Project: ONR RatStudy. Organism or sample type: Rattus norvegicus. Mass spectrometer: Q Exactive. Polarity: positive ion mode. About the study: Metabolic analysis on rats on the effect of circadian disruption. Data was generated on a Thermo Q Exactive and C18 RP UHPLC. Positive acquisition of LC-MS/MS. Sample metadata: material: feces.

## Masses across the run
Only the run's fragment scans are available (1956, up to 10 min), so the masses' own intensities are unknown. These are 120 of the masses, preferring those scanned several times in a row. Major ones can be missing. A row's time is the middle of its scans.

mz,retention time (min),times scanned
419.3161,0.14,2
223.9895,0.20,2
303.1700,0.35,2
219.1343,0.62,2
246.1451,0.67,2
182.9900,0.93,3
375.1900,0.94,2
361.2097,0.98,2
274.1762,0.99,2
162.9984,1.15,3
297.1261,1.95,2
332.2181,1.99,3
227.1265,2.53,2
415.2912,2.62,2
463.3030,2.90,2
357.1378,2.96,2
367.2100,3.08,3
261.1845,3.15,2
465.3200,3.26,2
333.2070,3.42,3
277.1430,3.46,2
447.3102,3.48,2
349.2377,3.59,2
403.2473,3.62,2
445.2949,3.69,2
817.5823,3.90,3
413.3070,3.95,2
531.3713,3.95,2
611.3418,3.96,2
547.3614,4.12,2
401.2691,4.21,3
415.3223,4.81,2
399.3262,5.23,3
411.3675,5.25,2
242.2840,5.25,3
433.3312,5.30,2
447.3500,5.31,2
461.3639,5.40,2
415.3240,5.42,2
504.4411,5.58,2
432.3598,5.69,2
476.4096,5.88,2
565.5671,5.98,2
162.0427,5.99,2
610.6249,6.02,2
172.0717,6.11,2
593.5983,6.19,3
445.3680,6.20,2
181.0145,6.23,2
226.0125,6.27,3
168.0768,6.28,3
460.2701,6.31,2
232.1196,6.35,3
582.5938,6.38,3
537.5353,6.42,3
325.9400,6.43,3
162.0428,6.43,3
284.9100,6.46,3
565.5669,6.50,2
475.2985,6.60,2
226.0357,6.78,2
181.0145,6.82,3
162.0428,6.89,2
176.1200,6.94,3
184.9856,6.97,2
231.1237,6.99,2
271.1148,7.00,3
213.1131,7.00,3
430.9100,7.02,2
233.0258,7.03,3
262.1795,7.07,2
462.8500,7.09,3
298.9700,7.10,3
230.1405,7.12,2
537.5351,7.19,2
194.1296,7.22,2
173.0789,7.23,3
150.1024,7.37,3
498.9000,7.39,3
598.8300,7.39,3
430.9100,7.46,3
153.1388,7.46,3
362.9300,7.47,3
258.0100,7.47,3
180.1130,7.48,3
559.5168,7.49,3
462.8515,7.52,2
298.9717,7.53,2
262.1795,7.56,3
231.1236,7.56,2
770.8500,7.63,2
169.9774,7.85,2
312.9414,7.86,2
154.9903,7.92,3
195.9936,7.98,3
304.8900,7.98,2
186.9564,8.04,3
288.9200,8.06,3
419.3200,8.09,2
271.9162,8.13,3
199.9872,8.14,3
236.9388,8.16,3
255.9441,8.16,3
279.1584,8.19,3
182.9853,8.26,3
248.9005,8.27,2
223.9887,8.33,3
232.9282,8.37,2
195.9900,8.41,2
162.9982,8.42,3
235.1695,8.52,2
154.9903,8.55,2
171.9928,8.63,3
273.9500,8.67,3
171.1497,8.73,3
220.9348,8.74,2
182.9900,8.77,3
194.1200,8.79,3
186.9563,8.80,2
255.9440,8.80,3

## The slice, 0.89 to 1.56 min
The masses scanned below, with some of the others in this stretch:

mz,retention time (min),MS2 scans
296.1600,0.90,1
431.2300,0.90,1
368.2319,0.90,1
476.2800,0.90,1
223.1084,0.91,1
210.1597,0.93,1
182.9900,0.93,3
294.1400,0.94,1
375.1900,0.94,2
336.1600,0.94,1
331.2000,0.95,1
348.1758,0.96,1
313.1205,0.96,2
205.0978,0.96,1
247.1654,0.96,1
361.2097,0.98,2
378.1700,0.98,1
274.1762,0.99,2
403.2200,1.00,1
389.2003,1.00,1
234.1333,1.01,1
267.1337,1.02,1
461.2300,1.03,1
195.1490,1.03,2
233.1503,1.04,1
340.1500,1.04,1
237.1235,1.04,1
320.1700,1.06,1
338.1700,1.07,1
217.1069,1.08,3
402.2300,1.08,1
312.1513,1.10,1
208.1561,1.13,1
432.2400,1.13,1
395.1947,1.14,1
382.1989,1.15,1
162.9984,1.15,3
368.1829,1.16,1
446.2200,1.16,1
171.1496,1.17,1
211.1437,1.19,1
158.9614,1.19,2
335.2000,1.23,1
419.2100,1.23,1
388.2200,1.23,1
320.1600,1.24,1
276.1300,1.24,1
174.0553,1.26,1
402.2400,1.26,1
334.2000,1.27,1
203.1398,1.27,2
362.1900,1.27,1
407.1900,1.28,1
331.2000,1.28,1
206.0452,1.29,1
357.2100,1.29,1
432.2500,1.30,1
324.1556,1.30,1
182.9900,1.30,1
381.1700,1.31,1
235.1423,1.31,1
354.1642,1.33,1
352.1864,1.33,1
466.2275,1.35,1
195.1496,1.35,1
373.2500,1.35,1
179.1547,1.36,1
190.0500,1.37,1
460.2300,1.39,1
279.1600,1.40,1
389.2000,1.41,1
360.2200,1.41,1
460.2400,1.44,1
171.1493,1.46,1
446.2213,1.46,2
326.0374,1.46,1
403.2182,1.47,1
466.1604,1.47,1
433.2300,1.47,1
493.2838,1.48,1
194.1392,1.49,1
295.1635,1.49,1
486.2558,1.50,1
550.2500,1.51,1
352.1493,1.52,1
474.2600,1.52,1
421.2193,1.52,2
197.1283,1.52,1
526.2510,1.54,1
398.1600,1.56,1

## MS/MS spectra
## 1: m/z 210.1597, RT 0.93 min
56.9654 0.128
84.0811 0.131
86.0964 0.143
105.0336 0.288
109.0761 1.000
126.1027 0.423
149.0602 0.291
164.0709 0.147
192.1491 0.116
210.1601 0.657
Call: Likely formula C11H19N3O ([M+H]+, ion C11H20N3O+).
Peak assignments: 84.0811: C5H10N+; 86.0964: C5H12N+; 105.0336: C7H5O+; 109.0761: C6H9N2+; 126.1027: C6H12N3+ (loss of C5H8O); 192.1491: C11H18N3+ (loss of H2O); 210.1601: C11H20N3O+ (precursor)

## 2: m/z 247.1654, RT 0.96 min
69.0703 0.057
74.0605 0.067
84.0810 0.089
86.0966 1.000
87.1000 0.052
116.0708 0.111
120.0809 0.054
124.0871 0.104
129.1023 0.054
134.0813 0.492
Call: Likely formula C11H22N2O4 ([M+H]+, ion C11H23N2O4+).
Peak assignments: 69.0703: C5H9+; 74.0605: C3H8NO+; 84.0810: C5H10N+; 86.0966: C5H12N+; 116.0708: C5H10NO2+; 120.0809: C8H10N+; 129.1023: C6H13N2O+; 134.0813: C5H12NO3+

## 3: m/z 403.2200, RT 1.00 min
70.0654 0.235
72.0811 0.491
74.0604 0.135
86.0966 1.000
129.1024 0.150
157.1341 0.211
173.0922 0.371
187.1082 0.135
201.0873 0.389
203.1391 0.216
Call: Likely formula C17H30N4O7 ([M+H]+, ion C17H31N4O7+).
Peak assignments: 70.0654: C4H8N+; 72.0811: C4H10N+; 74.0604: C3H8NO+; 86.0966: C5H12N+; 129.1024: C6H13N2O+; 157.1341: C8H17N2O+; 173.0922: C7H13N2O3+; 187.1082: C8H15N2O3+; 201.0873: C8H13N2O4+; 203.1391: C9H19N2O3+

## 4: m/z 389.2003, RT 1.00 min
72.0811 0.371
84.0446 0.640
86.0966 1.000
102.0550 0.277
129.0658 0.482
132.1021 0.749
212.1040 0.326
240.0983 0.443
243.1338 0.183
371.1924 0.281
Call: Likely formula C16H28N4O7 ([M+H]+, ion C16H29N4O7+).
Candidates for C16H28N4O7 [M+H]+, with the chance of each: Gln-Glu-Leu, CC(C)CC(NC(=O)C(CCC(=O)O)NC(=O)C(N)CCC(N)=O)C(=O)O: 0.34; Gln-Glu-Ile, CCC(C)C(NC(=O)C(CCC(=O)O)NC(=O)C(N)CCC(N)=O)C(=O)O: 0.09; Glu-Gln-Leu, CC(C)CC(NC(=O)C(CCC(N)=O)NC(=O)C(N)CCC(=O)O)C(=O)O: 0.08; something else: 0.49
Peak assignments: 72.0811: C4H10N+; 84.0446: C4H6NO+; 86.0966: C5H12N+; 102.0550: C4H8NO2+; 129.0658: C5H9N2O2+; 132.1021: C6H14NO2+; 212.1040: C9H14N3O3+; 240.0983: C10H14N3O4+; 243.1338: C11H19N2O4+; 371.1924: C16H27N4O6+ (loss of H2O)

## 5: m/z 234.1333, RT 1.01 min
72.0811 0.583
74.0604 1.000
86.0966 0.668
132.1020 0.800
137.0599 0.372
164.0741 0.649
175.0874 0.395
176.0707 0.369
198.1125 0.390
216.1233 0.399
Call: Likely formula C10H19NO5 ([M+H]+, ion C10H20NO5+).
Peak assignments: 72.0811: C4H10N+; 74.0604: C3H8NO+; 86.0966: C5H12N+; 132.1020: C6H14NO2+; 137.0599: C8H9O2+; 198.1125: C10H16NO3+ (loss of 2 H2O); 216.1233: C10H18NO4+ (loss of H2O)

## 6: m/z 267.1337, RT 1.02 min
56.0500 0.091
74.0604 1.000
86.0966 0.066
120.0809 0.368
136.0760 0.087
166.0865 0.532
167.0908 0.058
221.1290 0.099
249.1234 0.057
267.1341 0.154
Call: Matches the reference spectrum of H-Thr-Phe-OH. Formula C13H18N2O4, ion [M+H]+, structure CC(O)C(N)C(=O)NC(Cc1ccccc1)C(=O)O.
Peak assignments: 56.0500: C3H6N+; 74.0604: C3H8NO+; 86.0966: C5H12N+; 120.0809: C8H10N+ phenylalanine immonium; 136.0760: C8H10NO+; 166.0865: C9H12NO2+; 221.1290: C12H17N2O2+ (loss of CH2O2); 249.1234: C13H17N2O3+ (loss of H2O); 267.1341: C13H19N2O4+ (precursor)

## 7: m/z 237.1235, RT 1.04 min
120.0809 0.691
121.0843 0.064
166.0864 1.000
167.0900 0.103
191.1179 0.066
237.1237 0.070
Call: Likely formula C12H16N2O3 ([M+H]+, ion C12H17N2O3+). Class: Carboxylic acids and derivatives.
Candidates for C12H16N2O3 [M+H]+, with the chance of each: Ala-phe, CC(N)C(=O)NC(Cc1ccccc1)C(=O)O: 0.30; something else: 0.70
Peak assignments: 120.0809: C8H10N+; 166.0864: C9H12NO2+ (loss of C3H5NO); 191.1179: C11H15N2O+ (loss of CH2O2); 237.1237: C12H17N2O3+ (precursor)

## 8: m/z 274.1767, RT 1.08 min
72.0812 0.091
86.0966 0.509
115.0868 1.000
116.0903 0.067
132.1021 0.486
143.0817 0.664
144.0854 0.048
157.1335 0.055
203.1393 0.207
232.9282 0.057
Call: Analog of Ala-Ala-Ala (CC(N)C(=O)NC(C)C(=O)NC(C)C(=O)O); mass difference +42.0470, +C3H6. That gives C12H23N3O4 ([M+H]+). Treat the relationship as a lead only.
Peak assignments: 115.0868: C5H11N2O+; 132.1021: C6H14NO2+; 143.0817: C6H11N2O2+; 157.1335: C8H17N2O+; 203.1393: C9H19N2O3+ (loss of C3H5NO)

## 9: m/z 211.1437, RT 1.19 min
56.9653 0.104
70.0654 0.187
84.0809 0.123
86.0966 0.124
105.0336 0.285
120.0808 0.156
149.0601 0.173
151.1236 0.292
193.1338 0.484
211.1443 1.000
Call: Tentative composition C11H19N2O2+.
Peak assignments: 70.0654: C4H8N+; 84.0809: C5H10N+; 86.0966: C5H12N+; 105.0336: C7H5O+; 120.0808: C8H10N+ (loss of C3H9NO2); 151.1236: C9H15N2+ (loss of C2H4O2); 193.1338: C11H17N2O+ (loss of H2O); 211.1443: C11H19N2O2+ (precursor)

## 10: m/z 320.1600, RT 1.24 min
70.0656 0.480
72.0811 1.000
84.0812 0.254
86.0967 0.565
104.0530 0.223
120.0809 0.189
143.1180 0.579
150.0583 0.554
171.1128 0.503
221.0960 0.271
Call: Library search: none. Formula candidates: C16H22N3O4+, score 0.32. By mass alone: 120.0809 C8H10N+, 86.0967 C5H12N+, 84.0812 C5H10N+, 72.0811 C4H10N+, 70.0656 C4H8N+.

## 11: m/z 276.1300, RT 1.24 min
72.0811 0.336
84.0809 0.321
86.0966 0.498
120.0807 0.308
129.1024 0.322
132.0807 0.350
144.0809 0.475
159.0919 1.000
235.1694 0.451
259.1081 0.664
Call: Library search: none. No confident formula. By mass alone: 132.0807 C9H10N+, 120.0807 C8H10N+, 86.0966 C5H12N+, 84.0809 C5H10N+, 72.0811 C4H10N+.

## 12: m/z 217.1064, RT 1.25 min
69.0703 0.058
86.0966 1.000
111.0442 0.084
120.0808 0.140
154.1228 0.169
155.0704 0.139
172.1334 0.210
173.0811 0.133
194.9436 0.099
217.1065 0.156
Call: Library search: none. No confident formula. By mass alone: 120.0808 C8H10N+, 86.0966 C5H12N+, 69.0703 C5H9+.

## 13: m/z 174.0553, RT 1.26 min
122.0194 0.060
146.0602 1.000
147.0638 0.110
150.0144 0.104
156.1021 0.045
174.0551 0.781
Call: Likely formula C10H7NO2 ([M+H]+, ion C10H8NO2+).
Candidates for C10H7NO2 [M+H]+, with the chance of each: 2-quinolinecarboxylic acid, O=C(O)c1ccc2ccccc2n1: 0.49; something else: 0.51
Peak assignments: 146.0602: C9H8NO+ (loss of CO); 174.0551: C10H8NO2+ (precursor)

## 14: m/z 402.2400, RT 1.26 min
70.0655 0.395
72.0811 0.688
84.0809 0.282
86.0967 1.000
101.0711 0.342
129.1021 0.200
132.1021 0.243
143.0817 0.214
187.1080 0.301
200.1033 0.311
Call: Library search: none. No confident formula. By mass alone: 101.0711 C4H9N2O+, 86.0967 C5H12N+, 84.0809 C5H10N+, 72.0811 C4H10N+, 70.0655 C4H8N+.

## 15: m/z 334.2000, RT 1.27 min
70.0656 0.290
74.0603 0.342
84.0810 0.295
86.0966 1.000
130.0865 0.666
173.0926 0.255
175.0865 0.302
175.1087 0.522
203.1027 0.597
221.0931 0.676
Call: Tentative composition C14H28N3O6+. This scan alone may not settle the call.
Candidates for C14H27N3O6 [M+H]+, with the chance of each: Thr-Thr-Leu, CC(C)CC(NC(=O)C(NC(=O)C(N)C(C)O)C(C)O)C(=O)O: 0.12; Thr-Thr-Ile, CCC(C)C(NC(=O)C(NC(=O)C(N)C(C)O)C(C)O)C(=O)O: 0.04; something else: 0.84
Peak assignments: 70.0656: C4H8N+; 74.0603: C3H8NO+; 84.0810: C5H10N+; 86.0966: C5H12N+; 130.0865: C6H12NO2+; 173.0926: C7H13N2O3+; 175.0865: C10H11N2O+; 175.1087: C7H15N2O3+; 203.1027: C8H15N2O4+; 221.0931: C11H13N2O3+

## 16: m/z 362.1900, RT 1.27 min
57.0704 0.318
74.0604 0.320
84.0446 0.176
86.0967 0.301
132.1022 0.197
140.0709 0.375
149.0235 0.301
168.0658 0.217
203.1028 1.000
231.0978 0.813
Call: Likely formula C15H27N3O7 ([M+H]+, ion C15H28N3O7+).
Peak assignments: 57.0704: C4H9+; 74.0604: C3H8NO+; 84.0446: C4H6NO+; 86.0967: C5H12N+; 132.1022: C6H14NO2+; 140.0709: C7H10NO2+; 149.0235: C8H5O3+; 168.0658: C8H10NO3+; 203.1028: C8H15N2O4+; 231.0978: C9H15N2O5+

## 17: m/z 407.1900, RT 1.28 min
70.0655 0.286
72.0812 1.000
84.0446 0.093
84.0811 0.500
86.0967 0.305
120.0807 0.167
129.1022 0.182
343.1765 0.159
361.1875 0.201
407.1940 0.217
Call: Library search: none. No confident formula. By mass alone: 120.0807 C8H10N+, 86.0967 C5H12N+, 84.0811 C5H10N+, 84.0446 C4H6NO+, 72.0812 C4H10N+, 70.0655 C4H8N+.

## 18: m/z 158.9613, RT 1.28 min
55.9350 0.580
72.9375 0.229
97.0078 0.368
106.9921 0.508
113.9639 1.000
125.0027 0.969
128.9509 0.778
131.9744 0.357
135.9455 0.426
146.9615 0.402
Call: Likely salt cluster ion.

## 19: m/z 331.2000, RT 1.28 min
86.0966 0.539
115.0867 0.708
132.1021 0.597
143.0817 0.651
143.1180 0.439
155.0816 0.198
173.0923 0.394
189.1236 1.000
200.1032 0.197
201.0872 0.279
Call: Likely formula C14H26N4O5 ([M+H]+, ion C14H27N4O5+).
Peak assignments: 86.0966: C5H12N+; 115.0867: C5H11N2O+; 132.1021: C6H14NO2+; 143.0817: C6H11N2O2+; 143.1180: C7H15N2O+; 155.0816: C7H11N2O2+; 173.0923: C7H13N2O3+; 189.1236: C8H17N2O3+; 200.1032: C8H14N3O3+; 201.0872: C8H13N2O4+

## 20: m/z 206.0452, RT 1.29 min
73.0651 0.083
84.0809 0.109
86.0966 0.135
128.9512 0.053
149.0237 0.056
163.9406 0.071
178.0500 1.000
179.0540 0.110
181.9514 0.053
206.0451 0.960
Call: Tentatively xanthurenic acid, O=C(O)c1cc(O)c2cccc(O)c2n1 (C10H7NO4, [M+H]+).
Candidates for C10H7NO4 [M+H]+, with the chance of each: xanthurenic acid, O=C(O)c1cc(O)c2cccc(O)c2n1: 0.65; something else: 0.35
Peak assignments: 149.0237: C8H5O3+ (loss of C2H3NO); 178.0500: C9H8NO3+ (loss of CO); 206.0451: C10H8NO4+ (precursor)

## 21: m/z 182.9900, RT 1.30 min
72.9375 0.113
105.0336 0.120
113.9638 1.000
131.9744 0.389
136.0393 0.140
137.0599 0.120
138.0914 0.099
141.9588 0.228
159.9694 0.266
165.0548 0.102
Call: Likely inorganic or metal-containing ion. This scan alone may not settle the call.

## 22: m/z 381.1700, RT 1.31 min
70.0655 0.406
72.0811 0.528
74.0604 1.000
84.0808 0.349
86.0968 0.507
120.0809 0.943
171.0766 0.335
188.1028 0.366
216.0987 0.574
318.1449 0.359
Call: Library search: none. No confident formula. By mass alone: 120.0809 C8H10N+, 86.0968 C5H12N+, 84.0808 C5H10N+, 74.0604 C3H8NO+, 72.0811 C4H10N+, 70.0655 C4H8N+.

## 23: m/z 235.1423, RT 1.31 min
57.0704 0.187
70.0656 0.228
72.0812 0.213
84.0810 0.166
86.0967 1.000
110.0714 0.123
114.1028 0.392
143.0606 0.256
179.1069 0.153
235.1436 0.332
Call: Tentative composition C13H19N2O2+. The call may need more than this one scan.
Peak assignments: 57.0704: C4H9+; 70.0656: C4H8N+; 72.0812: C4H10N+; 84.0810: C5H10N+; 86.0967: C5H12N+; 179.1069: C11H15O2+ (loss of C2H4N2); 235.1436: C13H19N2O2+ (precursor)

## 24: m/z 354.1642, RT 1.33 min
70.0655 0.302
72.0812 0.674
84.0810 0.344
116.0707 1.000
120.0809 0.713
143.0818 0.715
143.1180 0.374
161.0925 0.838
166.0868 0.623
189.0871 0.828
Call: [M+H]+ of C16H23N3O6; probably Ser-Thr-Phe, CC(O)C(NC(=O)C(N)CO)C(=O)NC(Cc1ccccc1)C(=O)O or a near isomer. Class: Polypeptides.
Peak assignments: 70.0655: C4H8N+; 72.0812: C4H10N+; 84.0810: C5H10N+; 116.0707: C5H10NO2+; 120.0809: C8H10N+; 143.0818: C6H11N2O2+; 143.1180: C7H15N2O+; 161.0925: C6H13N2O3+; 166.0868: C9H12NO2+; 189.0871: C7H13N2O4+

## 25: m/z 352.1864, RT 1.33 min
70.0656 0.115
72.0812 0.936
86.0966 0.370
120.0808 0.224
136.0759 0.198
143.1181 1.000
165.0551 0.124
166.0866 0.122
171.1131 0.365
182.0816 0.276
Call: Likely formula C17H25N3O5 ([M+H]+, ion C17H26N3O5+).
Candidates for C17H25N3O5 [M+H]+, with the chance of each: Ala-Val-Tyr, CC(N)C(=O)NC(C(=O)NC(Cc1ccc(O)cc1)C(=O)O)C(C)C: 0.51; Val-Ala-Tyr, CC(NC(=O)C(N)C(C)C)C(=O)NC(Cc1ccc(O)cc1)C(=O)O: 0.10; Gly-Leu-Tyr, CC(C)CC(NC(=O)CN)C(=O)NC(Cc1ccc(O)cc1)C(=O)O: 0.08; something else: 0.31
Peak assignments: 70.0656: C4H8N+; 72.0812: C4H10N+; 86.0966: C5H12N+; 120.0808: C8H10N+; 136.0759: C8H10NO+; 143.1181: C7H15N2O+; 165.0551: C9H9O3+; 166.0866: C9H12NO2+; 171.1131: C8H15N2O2+; 182.0816: C9H12NO3+

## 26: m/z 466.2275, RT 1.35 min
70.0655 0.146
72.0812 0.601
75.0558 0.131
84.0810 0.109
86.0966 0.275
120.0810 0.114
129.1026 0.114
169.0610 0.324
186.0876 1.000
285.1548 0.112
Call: Likely formula C21H31N5O7 ([M+H]+, ion C21H32N5O7+).
Peak assignments: 70.0655: C4H8N+; 72.0812: C4H10N+; 75.0558: C2H7N2O+; 84.0810: C5H10N+; 86.0966: C5H12N+; 120.0810: C8H10N+; 129.1026: C6H13N2O+; 169.0610: C7H9N2O3+; 186.0876: C7H12N3O3+; 285.1548: C12H21N4O4+

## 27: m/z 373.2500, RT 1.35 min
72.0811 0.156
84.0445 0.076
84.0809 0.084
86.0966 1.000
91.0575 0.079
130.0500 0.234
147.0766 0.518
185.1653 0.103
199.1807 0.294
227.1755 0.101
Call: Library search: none. Formula candidates: C22H33N2O3+, score 0.15. By mass alone: 130.0500 C5H8NO3+, 86.0966 C5H12N+, 84.0809 C5H10N+, 84.0445 C4H6NO+, 72.0811 C4H10N+.

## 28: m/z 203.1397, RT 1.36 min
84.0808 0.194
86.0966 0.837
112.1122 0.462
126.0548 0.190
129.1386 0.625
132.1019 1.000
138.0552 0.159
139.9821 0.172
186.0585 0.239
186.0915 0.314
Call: Likely formula C9H18N2O3 ([M+H]+, ion C9H19N2O3+). Class: Carboxylic acids and derivatives.
Candidates for C9H18N2O3 [M+H]+, with the chance of each: Ala-Leu, CC(C)CC(NC(=O)C(C)N)C(=O)O: 0.05; Ala-Ile, CCC(C)C(NC(=O)C(C)N)C(=O)O: 0.05; something else: 0.90
Peak assignments: 84.0808: C5H10N+; 86.0966: C5H12N+; 112.1122: C7H14N+ (loss of C2H5NO3); 126.0548: C6H8NO2+; 129.1386: C7H17N2+ (loss of C2H2O3); 132.1019: C6H14NO2+ (loss of C3H5NO)

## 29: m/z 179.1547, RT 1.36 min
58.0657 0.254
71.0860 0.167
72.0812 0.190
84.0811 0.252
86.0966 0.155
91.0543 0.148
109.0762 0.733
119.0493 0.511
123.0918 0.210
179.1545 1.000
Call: Tentative composition C11H19N2+.
Peak assignments: 58.0657: C3H8N+; 71.0860: C5H11+; 72.0812: C4H10N+; 84.0811: C5H10N+ (loss of C6H9N); 86.0966: C5H12N+ (loss of C6H7N); 91.0543: C7H7+ (loss of C4H12N2); 109.0762: C6H9N2+ (loss of C5H10); 123.0918: C7H11N2+ (loss of C4H8); 179.1545: C11H19N2+ (precursor)

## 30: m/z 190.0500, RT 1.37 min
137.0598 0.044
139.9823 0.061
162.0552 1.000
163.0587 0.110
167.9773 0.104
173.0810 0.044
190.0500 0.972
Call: [M+H]+ of C10H7NO3, probably Kynurenic acid, O=C(O)c1cc(=O)c2ccccc2[nH]1.
Candidates for C10H7NO3 [M+H]+, with the chance of each: Kynurenic acid, O=C(O)c1cc(=O)c2ccccc2[nH]1: 0.76; something else: 0.24
Peak assignments: 162.0552: C9H8NO2+ (loss of CO); 190.0500: C10H8NO3+ (precursor)

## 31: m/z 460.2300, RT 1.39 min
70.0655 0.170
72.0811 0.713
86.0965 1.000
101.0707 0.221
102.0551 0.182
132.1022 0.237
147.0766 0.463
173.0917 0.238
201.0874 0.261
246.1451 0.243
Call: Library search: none. Formula candidates: C20H34N3O9+, score 0.11. By mass alone: 173.0917 C7H13N2O3+, 102.0551 C4H8NO2+, 101.0707 C4H9N2O+, 86.0965 C5H12N+, 72.0811 C4H10N+, 70.0655 C4H8N+.

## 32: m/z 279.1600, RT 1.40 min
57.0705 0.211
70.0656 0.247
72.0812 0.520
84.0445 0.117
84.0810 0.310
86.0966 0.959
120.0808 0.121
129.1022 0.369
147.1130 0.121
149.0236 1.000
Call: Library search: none. No confident formula. By mass alone: 120.0808 C8H10N+, 86.0966 C5H12N+, 84.0810 C5H10N+, 84.0445 C4H6NO+, 72.0812 C4H10N+, 70.0656 C4H8N+, 57.0705 C4H9+.

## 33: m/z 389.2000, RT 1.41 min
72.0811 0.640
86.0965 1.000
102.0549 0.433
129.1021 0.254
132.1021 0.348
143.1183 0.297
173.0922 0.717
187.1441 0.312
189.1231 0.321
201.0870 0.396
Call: Tentative composition C16H29N4O7+. This scan alone may not settle the call.
Peak assignments: 72.0811: C4H10N+; 86.0965: C5H12N+; 102.0549: C4H8NO2+; 129.1021: C6H13N2O+; 132.1021: C6H14NO2+; 143.1183: C7H15N2O+; 173.0922: C7H13N2O3+; 187.1441: C9H19N2O2+; 189.1231: C8H17N2O3+; 201.0870: C8H13N2O4+

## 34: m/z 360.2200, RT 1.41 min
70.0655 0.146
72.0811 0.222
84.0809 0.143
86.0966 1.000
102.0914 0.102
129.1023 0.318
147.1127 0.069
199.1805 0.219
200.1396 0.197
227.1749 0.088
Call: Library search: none. No confident formula. By mass alone: 86.0966 C5H12N+, 84.0809 C5H10N+, 72.0811 C4H10N+, 70.0655 C4H8N+.

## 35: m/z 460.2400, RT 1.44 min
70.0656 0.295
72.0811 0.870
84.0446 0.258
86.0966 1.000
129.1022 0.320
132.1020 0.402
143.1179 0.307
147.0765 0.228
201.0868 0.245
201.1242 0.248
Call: Likely formula C19H33N5O8 ([M+H]+, ion C19H34N5O8+). This scan alone may not settle the call.
Peak assignments: 70.0656: C4H8N+; 72.0811: C4H10N+; 84.0446: C4H6NO+; 86.0966: C5H12N+; 129.1022: C6H13N2O+; 132.1020: C6H14NO2+; 143.1179: C7H15N2O+; 147.0765: C5H11N2O3+; 201.0868: C8H13N2O4+; 201.1242: C9H17N2O3+

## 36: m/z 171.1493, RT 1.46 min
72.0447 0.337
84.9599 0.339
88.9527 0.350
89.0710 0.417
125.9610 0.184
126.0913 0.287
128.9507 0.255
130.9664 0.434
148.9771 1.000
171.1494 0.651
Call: Tentative composition C9H19N2O+. Much of the strong signal is not assigned to this ion.

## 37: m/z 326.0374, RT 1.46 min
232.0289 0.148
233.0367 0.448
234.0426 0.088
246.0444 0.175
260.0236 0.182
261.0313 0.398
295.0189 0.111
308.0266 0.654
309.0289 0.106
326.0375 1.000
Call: [M+H]+ of C11H11N5O3S2, probably Urothion, CSc1c(C(O)CO)sc2nc3nc(N)[nH]c(=O)c3nc12.
Candidates for C11H11N5O3S2 [M+H]+, with the chance of each: Urothion, CSc1c(C(O)CO)sc2nc3nc(N)[nH]c(=O)c3nc12: 0.77; something else: 0.23
Peak assignments: 232.0289: C9H6N5OS+ (loss of C2H6O2S); 246.0444: C10H8N5OS+ (loss of CH4O2S); 260.0236: C10H6N5O2S+; 261.0313: C10H7N5O2S+•; 295.0189: C10H9N5O2S2+•; 308.0266: C11H10N5O2S2+ (loss of H2O); 326.0375: C11H12N5O3S2+ (precursor)

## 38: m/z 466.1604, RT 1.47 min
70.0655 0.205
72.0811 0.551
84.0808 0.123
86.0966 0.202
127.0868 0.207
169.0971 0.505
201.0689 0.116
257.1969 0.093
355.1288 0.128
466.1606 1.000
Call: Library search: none. Formula candidates: C24H24N3O7+, score 0.46. By mass alone: 86.0966 C5H12N+, 84.0808 C5H10N+, 72.0811 C4H10N+, 70.0655 C4H8N+.

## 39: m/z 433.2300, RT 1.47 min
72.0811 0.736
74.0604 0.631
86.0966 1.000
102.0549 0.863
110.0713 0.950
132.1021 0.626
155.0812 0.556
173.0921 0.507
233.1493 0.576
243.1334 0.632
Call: Likely formula C18H32N4O8 ([M+H]+, ion C18H33N4O8+).
Peak assignments: 72.0811: C4H10N+; 74.0604: C3H8NO+; 86.0966: C5H12N+; 102.0549: C4H8NO2+; 110.0713: C5H8N3+; 132.1021: C6H14NO2+; 155.0812: C7H11N2O2+; 173.0921: C7H13N2O3+; 233.1493: C10H21N2O4+; 243.1334: C11H19N2O4+

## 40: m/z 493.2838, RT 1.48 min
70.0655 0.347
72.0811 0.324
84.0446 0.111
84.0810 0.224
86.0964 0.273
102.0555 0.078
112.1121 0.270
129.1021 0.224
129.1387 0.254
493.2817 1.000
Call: Likely formula C28H36N4O4 ([M+H]+, ion C28H37N4O4+).
Candidates for C28H36N4O4 [M+H]+, with the chance of each: O=C1C2c3cc(ccc3OC2c2ccc(O)cc2)C2CC(O)=NCCCN1CCCCNCCCN2: 0.50; O=C1CC2NCCCNCCCCN(CCCN1)C(=O)C=Cc1ccc(O)c(c1)Oc1ccc2cc1: 0.08; O=C1CC2NCCCNCCCCN(CCCN1)C(=O)C1c3c(cccc32)OC1c1ccc(O)cc1: 0.04; something else: 0.38
Peak assignments: 70.0655: C4H8N+; 72.0811: C4H10N+; 84.0446: C4H6NO+; 84.0810: C5H10N+; 86.0964: C5H12N+; 102.0555: C4H8NO2+; 112.1121: C7H14N+; 129.1021: C6H13N2O+; 129.1387: C7H17N2+; 493.2817: C28H37N4O4+ (precursor)

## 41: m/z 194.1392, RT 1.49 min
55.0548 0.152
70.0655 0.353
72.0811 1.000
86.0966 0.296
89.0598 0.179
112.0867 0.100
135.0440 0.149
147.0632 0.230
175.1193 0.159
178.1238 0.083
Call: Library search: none. Formula candidates: C8H20NO4+, score 0.56. If C8H20NO4+: assigned product ions: 89.0598 C4H9O2+, 55.0548 C4H7+.

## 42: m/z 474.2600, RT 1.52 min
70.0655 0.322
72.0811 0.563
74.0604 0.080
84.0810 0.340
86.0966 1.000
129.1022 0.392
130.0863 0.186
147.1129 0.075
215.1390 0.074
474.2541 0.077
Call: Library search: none. Formula candidates: C25H36N3O6+, score 0.09. By mass alone: 86.0966 C5H12N+, 84.0810 C5H10N+, 74.0604 C3H8NO+, 72.0811 C4H10N+, 70.0655 C4H8N+.

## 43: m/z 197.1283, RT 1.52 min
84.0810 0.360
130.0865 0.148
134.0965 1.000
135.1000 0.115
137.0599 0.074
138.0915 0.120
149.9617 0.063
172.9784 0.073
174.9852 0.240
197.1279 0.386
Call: Tentatively alpha-Amino-1H-pyrrole-1-hexanoic acid, NC(CCCCn1cccc1)C(=O)O (C10H16N2O2, [M+H]+).
Candidates for C10H16N2O2 [M+H]+, with the chance of each: alpha-Amino-1H-pyrrole-1-hexanoic acid, NC(CCCCn1cccc1)C(=O)O: 0.58; Amyclenomycin, NC1C=CC(CCC(N)C(=O)O)C=C1: 0.06; something else: 0.36
Peak assignments: 84.0810: C5H10N+; 130.0865: C6H12NO2+ (loss of C4H5N); 134.0965: C9H12N+ (loss of CH5NO2); 137.0599: C8H9O2+ (loss of C2H8N2); 138.0915: C8H12NO+ (loss of C2H5NO); 197.1279: C10H17N2O2+ (precursor)

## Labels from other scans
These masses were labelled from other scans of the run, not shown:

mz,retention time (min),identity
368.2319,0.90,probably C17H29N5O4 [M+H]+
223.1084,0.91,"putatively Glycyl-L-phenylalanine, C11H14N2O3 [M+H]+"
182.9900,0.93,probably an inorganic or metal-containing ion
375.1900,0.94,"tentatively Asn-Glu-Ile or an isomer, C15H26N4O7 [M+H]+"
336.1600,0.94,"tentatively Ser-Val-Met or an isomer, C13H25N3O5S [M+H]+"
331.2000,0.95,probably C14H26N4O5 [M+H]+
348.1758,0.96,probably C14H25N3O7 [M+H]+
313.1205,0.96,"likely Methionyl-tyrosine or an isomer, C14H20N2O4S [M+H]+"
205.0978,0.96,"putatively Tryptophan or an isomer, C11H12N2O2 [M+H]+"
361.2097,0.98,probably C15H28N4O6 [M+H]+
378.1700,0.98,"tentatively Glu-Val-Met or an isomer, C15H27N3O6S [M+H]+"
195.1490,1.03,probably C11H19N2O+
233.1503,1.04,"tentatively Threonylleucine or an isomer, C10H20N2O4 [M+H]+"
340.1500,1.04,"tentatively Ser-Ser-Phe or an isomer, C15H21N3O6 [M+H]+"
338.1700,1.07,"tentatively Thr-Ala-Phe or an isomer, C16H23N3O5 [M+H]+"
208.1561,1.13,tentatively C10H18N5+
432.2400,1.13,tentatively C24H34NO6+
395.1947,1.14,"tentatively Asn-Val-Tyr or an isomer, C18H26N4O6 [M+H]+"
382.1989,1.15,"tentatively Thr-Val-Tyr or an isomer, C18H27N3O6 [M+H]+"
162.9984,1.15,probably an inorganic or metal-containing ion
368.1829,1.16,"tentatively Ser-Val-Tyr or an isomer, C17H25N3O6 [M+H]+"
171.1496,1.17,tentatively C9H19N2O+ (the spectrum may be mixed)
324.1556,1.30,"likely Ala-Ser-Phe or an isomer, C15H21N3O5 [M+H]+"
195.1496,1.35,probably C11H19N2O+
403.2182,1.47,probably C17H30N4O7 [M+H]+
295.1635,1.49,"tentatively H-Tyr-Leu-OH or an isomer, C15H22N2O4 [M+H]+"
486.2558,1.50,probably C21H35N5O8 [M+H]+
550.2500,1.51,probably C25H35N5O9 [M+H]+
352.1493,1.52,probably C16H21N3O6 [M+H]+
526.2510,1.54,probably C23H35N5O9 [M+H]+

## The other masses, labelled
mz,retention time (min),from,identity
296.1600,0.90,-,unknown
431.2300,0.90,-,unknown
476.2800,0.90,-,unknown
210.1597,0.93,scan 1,probably C11H19N3O [M+H]+
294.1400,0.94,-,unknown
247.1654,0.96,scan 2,probably C11H22N2O4 [M+H]+
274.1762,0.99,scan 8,probably C12H23N3O4 [M+H]+
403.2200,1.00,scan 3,probably C17H30N4O7 [M+H]+
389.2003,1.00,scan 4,probably C16H28N4O7 [M+H]+
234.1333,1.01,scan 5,probably C10H19NO5 [M+H]+
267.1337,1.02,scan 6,"putatively H-Thr-Phe-OH, C13H18N2O4 [M+H]+"
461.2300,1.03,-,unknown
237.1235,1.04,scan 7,probably C12H16N2O3 [M+H]+
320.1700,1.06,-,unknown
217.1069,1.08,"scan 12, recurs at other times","unknown (perhaps background, or a peak's tail)"
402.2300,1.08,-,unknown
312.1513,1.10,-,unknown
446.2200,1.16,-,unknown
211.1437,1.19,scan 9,tentatively C11H19N2O2+
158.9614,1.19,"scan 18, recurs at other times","probably a salt cluster ion (perhaps background, or a peak's tail)"
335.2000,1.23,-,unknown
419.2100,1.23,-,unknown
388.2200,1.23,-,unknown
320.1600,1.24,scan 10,unknown
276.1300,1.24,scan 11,unknown
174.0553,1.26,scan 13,probably C10H7NO2 [M+H]+
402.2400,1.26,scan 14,unknown
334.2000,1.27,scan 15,tentatively C14H28N3O6+
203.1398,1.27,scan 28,probably C9H18N2O3 [M+H]+
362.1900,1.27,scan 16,probably C15H27N3O7 [M+H]+
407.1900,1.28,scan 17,unknown
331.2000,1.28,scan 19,probably C14H26N4O5 [M+H]+
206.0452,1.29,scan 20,"tentatively xanthurenic acid, C10H7NO4 [M+H]+"
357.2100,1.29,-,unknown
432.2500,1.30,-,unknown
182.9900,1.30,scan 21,probably an inorganic or metal-containing ion
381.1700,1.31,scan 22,unknown
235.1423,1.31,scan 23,tentatively C13H19N2O2+
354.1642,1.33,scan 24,"likely Ser-Thr-Phe or an isomer, C16H23N3O6 [M+H]+"
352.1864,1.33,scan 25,probably C17H25N3O5 [M+H]+
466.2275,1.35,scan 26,probably C21H31N5O7 [M+H]+
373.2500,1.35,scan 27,unknown
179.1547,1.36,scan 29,tentatively C11H19N2+
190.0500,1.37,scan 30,"likely Kynurenic acid, C10H7NO3 [M+H]+"
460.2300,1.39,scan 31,unknown
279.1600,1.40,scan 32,unknown
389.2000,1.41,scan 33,tentatively C16H29N4O7+
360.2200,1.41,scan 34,unknown
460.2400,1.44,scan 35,probably C19H33N5O8 [M+H]+
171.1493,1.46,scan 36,tentatively C9H19N2O+ (the spectrum may be mixed)
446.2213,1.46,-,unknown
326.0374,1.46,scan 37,"likely Urothion, C11H11N5O3S2 [M+H]+"
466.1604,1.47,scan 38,unknown
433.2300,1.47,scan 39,probably C18H32N4O8 [M+H]+
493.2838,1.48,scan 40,probably C28H36N4O4 [M+H]+
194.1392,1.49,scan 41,unknown
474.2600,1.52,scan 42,unknown
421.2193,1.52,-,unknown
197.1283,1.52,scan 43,"tentatively alpha-Amino-1H-pyrrole-1-hexanoic acid, C10H16N2O2 [M+H]+"
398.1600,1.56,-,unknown